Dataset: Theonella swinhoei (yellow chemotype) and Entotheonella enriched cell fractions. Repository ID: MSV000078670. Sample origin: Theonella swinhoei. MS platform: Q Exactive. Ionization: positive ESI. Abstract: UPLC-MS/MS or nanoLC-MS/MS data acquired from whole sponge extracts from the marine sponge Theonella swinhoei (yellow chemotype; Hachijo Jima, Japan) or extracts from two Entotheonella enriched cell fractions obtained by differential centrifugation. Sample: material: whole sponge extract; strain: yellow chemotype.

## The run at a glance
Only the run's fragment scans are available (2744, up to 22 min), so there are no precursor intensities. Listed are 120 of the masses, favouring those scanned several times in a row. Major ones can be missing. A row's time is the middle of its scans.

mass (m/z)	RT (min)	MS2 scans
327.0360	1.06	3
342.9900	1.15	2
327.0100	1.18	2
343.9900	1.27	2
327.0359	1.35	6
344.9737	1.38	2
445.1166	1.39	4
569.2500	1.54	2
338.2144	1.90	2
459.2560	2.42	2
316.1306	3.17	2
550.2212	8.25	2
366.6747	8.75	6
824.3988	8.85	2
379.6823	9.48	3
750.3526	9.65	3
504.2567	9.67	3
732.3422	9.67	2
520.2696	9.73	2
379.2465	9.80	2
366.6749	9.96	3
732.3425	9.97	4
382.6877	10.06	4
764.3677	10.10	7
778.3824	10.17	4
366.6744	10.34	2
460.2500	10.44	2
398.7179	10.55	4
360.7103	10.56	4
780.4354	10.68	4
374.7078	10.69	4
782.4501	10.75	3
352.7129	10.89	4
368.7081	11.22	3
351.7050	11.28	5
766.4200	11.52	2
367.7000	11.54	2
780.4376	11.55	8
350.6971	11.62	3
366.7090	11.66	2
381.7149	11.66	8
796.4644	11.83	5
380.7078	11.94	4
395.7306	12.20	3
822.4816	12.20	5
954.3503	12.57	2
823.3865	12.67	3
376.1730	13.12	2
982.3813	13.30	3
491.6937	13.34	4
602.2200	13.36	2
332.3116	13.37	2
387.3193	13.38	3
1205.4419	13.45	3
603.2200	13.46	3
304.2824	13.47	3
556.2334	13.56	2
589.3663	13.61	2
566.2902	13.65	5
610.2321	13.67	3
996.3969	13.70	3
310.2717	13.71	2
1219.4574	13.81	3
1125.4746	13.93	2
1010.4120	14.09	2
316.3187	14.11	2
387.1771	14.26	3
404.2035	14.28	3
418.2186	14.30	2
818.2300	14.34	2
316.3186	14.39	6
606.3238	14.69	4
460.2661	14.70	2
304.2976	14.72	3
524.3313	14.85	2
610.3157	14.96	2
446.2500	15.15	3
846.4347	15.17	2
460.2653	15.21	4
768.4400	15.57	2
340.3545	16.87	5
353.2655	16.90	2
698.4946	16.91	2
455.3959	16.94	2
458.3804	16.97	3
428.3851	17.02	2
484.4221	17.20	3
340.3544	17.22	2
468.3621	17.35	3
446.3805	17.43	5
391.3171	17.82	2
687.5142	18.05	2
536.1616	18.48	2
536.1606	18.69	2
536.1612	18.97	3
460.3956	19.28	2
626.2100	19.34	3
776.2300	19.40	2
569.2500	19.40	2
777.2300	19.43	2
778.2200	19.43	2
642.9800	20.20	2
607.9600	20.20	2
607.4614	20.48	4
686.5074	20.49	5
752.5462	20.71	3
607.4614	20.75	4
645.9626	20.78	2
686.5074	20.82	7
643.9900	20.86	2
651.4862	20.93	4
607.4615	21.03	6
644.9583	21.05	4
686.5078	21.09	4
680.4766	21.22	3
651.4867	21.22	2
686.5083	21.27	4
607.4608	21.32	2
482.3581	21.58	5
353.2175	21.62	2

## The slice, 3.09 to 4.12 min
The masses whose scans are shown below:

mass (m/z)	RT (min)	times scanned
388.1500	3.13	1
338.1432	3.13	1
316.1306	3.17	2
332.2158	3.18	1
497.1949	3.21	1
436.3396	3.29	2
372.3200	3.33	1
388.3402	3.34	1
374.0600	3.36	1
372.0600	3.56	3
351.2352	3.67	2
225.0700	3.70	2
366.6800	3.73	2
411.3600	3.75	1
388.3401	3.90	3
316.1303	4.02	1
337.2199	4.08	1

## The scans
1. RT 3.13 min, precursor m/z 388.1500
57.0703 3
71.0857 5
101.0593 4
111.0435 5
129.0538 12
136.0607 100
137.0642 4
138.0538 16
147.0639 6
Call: Fragments with one fitting formula: 136.0607 C5H6N5+, 129.0538 C6H9O3+. Commonly read as 136.0607 (protonated adenine), though other structures fit.

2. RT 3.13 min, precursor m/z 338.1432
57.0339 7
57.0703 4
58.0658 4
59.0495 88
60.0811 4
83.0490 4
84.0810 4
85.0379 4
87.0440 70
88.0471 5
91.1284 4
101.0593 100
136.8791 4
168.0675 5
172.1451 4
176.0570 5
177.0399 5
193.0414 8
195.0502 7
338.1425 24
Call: Fragments with one fitting formula: 101.0593 C5H9O2+, 87.0440 C4H7O2+, 59.0495 C3H7O+, 57.0339 C3H5O+. Ranked ion formulas (unconfirmed): C14H28NO4S2+ 0.28.

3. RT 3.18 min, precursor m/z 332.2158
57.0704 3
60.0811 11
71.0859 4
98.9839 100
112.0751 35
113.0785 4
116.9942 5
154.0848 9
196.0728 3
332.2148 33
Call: Fragments with one fitting formula: 112.0751 C6H10NO+, 60.0811 C3H10N+.

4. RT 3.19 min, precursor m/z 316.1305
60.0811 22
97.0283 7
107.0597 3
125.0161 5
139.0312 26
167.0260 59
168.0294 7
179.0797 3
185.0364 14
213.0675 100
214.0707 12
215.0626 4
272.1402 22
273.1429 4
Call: Best ion formula, uncertain: C13H22N3O4S+.
Peaks:
60.0811 C3H10N+
97.0283 C5H5O2+
125.0161 C5H5N2S+
139.0312 C6H7N2S+
167.0260 C7H7N2OS+
185.0364 C7H9N2O2S+
213.0675 C9H13N2O2S+
215.0626 C12H11N2S+

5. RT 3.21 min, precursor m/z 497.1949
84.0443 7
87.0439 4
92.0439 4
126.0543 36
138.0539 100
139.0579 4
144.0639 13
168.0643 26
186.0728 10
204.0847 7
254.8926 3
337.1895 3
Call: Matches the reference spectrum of (NAG)(NAM)-None. Formula C19H32N2O13, ion [M+H]+, structure CC(=O)NC1C(OC2C(CO)OC(O)C(NC(C)=O)C2OC(C)C(=O)O)OC(CO)C(O)C1O. Compound class: Organooxygen compounds.
Peaks:
126.0543 C6H8NO2+
138.0539 C7H8NO2+
144.0639 C6H10NO3+
168.0643 C8H10NO3+
204.0847 C8H14NO5+ HexNAc oxonium

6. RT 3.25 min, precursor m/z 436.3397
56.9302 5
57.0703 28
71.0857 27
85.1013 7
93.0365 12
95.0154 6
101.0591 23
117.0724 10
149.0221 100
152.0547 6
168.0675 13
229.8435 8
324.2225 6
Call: Likely Diisononyl phthalate, CC(C)CCCCCCOC(=O)c1ccccc1C(=O)OCCCCCCC(C)C or a close isomer (C26H42O4, [M+NH4]+). Class: Benzene and substituted derivatives.
Chance of each structure for C26H42O4 [M+NH4]+:
Diisononyl phthalate, CC(C)CCCCCCOC(=O)c1ccccc1C(=O)OCCCCCCC(C)C, p=0.38
Bis(3,5,5-trimethylhexyl) phthalate, CC(CCOC(=O)c1ccccc1C(=O)OCCC(C)CC(C)(C)C)CC(C)(C)C, p=0.06
Dinonyl phthalate, CCCCCCCCCOC(=O)c1ccccc1C(=O)OCCCCCCCCC, p=0.04
something else, p=0.52
Peaks:
57.0703 C4H9+
71.0857 C5H11+
85.1013 C6H13+
101.0591 C5H9O2+
149.0221 C8H5O3+

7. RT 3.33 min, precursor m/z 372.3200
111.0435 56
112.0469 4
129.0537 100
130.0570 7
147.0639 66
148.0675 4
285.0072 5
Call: Fragments with one fitting formula: 129.0537 C6H9O3+, 111.0435 C6H7O2+.

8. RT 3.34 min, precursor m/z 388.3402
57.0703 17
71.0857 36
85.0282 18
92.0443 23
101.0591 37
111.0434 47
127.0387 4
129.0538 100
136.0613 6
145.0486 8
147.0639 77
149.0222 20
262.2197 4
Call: C22H42O4, seen as [M+NH4]+; assigned to Di(2-ethylhexyl) adipate, CCCCC(CC)COC(=O)CCCCC(=O)OCC(CC)CCCC. Class: Fatty Acyls.
Chance of each structure for C22H42O4 [M+NH4]+:
Di(2-ethylhexyl) adipate, CCCCC(CC)COC(=O)CCCCC(=O)OCC(CC)CCCC, p=0.91
something else, p=0.09
Peaks:
57.0703 C4H9+ (piece *CCCC)
71.0857 C5H11+
85.0282 C4H5O2+
101.0591 C5H9O2+
111.0434 C6H7O2+
129.0538 C6H9O3+
145.0486 C6H9O4+
147.0639 C6H11O4+

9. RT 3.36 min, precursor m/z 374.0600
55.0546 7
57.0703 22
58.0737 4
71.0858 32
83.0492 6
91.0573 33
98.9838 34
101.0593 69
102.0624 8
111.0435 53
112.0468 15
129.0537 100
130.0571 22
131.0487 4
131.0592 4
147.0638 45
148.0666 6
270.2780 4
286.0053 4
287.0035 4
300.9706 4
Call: Fragments with one fitting formula: 129.0537 C6H9O3+, 111.0435 C6H7O2+, 101.0593 C5H9O2+, 83.0492 C5H7O+, 71.0858 C5H11+, 55.0546 C4H7+.

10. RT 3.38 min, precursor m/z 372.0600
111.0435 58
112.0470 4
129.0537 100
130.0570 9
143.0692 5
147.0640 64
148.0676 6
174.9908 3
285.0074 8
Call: Fragments with one fitting formula: 129.0537 C6H9O3+, 111.0435 C6H7O2+.

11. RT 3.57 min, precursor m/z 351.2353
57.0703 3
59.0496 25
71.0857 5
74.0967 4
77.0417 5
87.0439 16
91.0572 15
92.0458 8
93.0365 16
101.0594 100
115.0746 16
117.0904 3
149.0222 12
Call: C17H35O7+; most likely C17H34O7 as [M+H]+. No structure assigned.
Peaks:
59.0496 C3H7O+
71.0857 C5H11+
87.0439 C4H7O2+
101.0594 C5H9O2+
115.0746 C6H11O2+

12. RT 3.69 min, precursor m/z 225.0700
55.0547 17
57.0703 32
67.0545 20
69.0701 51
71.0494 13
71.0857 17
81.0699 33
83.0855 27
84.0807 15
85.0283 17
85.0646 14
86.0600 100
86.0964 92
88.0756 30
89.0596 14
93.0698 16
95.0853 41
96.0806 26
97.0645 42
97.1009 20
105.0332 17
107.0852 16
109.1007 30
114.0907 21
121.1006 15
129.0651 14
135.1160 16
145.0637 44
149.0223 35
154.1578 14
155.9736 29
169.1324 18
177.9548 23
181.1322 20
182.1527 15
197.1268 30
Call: Fragments with one fitting formula: 121.1006 C9H13+, 109.1007 C8H13+, 107.0852 C8H11+, 97.0645 C6H9O+, 96.0806 C6H10N+, 95.0853 C7H11+, 93.0698 C7H9+, 86.0600 C4H8NO+, 85.0646 C5H9O+, 85.0283 C4H5O2+, 84.0807 C5H10N+, 83.0855 C6H11+, 81.0699 C6H9+, 71.0857 C5H11+, 71.0494 C4H7O+, 69.0701 C5H9+, 67.0545 C5H7+. Ranked ion formulas (unconfirmed): C6H13N2O7+ 0.31.

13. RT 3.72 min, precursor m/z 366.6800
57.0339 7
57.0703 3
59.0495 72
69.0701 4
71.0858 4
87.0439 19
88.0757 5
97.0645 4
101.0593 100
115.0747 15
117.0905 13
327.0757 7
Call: Fragments with one fitting formula: 117.0905 C6H13O2+, 115.0747 C6H11O2+, 101.0593 C5H9O2+, 88.0757 C4H10NO+, 87.0439 C4H7O2+, 59.0495 C3H7O+.

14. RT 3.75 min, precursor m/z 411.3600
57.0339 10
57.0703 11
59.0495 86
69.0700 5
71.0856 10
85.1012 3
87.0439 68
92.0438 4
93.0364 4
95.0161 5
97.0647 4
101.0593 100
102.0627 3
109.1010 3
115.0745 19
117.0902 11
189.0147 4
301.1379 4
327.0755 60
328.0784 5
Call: Fragments with one fitting formula: 117.0902 C6H13O2+, 115.0745 C6H11O2+, 101.0593 C5H9O2+, 87.0439 C4H7O2+, 71.0856 C5H11+, 69.0700 C5H9+.

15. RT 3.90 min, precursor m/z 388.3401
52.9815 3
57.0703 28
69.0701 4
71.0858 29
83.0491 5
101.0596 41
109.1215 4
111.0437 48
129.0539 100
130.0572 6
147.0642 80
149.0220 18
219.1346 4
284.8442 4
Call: C22H42O4, seen as [M+NH4]+; assigned to Di(2-ethylhexyl) adipate, CCCCC(CC)COC(=O)CCCCC(=O)OCC(CC)CCCC. Class: Fatty Acyls.
Chance of each structure for C22H42O4 [M+NH4]+:
Di(2-ethylhexyl) adipate, CCCCC(CC)COC(=O)CCCCC(=O)OCC(CC)CCCC, p=0.92
something else, p=0.08
Peaks:
57.0703 C4H9+ (piece *CCCC)
69.0701 C5H9+
71.0858 C5H11+
83.0491 C5H7O+
101.0596 C5H9O2+
111.0437 C6H7O2+
129.0539 C6H9O3+
147.0642 C6H11O4+

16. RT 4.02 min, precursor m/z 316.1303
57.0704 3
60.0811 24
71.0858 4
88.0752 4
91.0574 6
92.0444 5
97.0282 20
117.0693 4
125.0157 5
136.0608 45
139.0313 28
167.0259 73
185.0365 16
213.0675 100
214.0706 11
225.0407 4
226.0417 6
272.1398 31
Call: Best ion formula, uncertain: C13H22N3O4S+.
Peaks:
60.0811 C3H10N+
91.0574 C4H11S+
97.0282 C5H5O2+
125.0157 C5H5N2S+
139.0313 C6H7N2S+
167.0259 C7H7N2OS+
185.0365 C7H9N2O2S+
213.0675 C9H13N2O2S+

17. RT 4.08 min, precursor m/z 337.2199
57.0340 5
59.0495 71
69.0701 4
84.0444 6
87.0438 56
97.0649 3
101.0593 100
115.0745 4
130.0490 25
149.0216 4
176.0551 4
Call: Best ion formula, uncertain: C16H33O7+. Another ion of the same compound would help confirm this.
Peaks:
57.0340 C3H5O+
59.0495 C3H7O+
87.0438 C4H7O2+
101.0593 C5H9O2+
115.0745 C6H11O2+

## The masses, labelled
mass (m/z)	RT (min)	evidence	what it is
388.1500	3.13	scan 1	unlabelled
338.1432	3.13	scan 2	unlabelled
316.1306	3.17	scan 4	tentatively C13H22N3O4S+
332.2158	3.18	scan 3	unlabelled
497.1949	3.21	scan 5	putatively (NAG)(NAM)-None, C19H32N2O13 [M+H]+
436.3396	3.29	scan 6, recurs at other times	likely Diisononyl phthalate or an isomer, C26H42O4 [M+NH4]+, usually a lab contaminant (perhaps background, or a peak's tail)
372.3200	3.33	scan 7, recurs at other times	unlabelled (perhaps background, or a peak's tail)
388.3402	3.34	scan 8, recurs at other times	Di(2-ethylhexyl) adipate, C22H42O4 [M+NH4]+, usually a lab contaminant (perhaps background, or a peak's tail)
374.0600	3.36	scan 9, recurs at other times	unlabelled (perhaps background, or a peak's tail)
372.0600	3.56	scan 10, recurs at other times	unlabelled (perhaps background, or a peak's tail)
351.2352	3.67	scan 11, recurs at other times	probably C17H34O7 [M+H]+ (perhaps background, or a peak's tail)
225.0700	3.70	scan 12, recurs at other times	unlabelled (perhaps background, or a peak's tail)
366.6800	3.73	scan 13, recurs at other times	unlabelled (perhaps background, or a peak's tail)
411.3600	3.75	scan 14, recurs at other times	unlabelled (perhaps background, or a peak's tail)
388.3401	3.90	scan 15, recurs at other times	Di(2-ethylhexyl) adipate, C22H42O4 [M+NH4]+, usually a lab contaminant (perhaps background, or a peak's tail)
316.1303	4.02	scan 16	tentatively C13H22N3O4S+
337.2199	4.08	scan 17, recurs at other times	tentatively C16H33O7+ (perhaps background, or a peak's tail)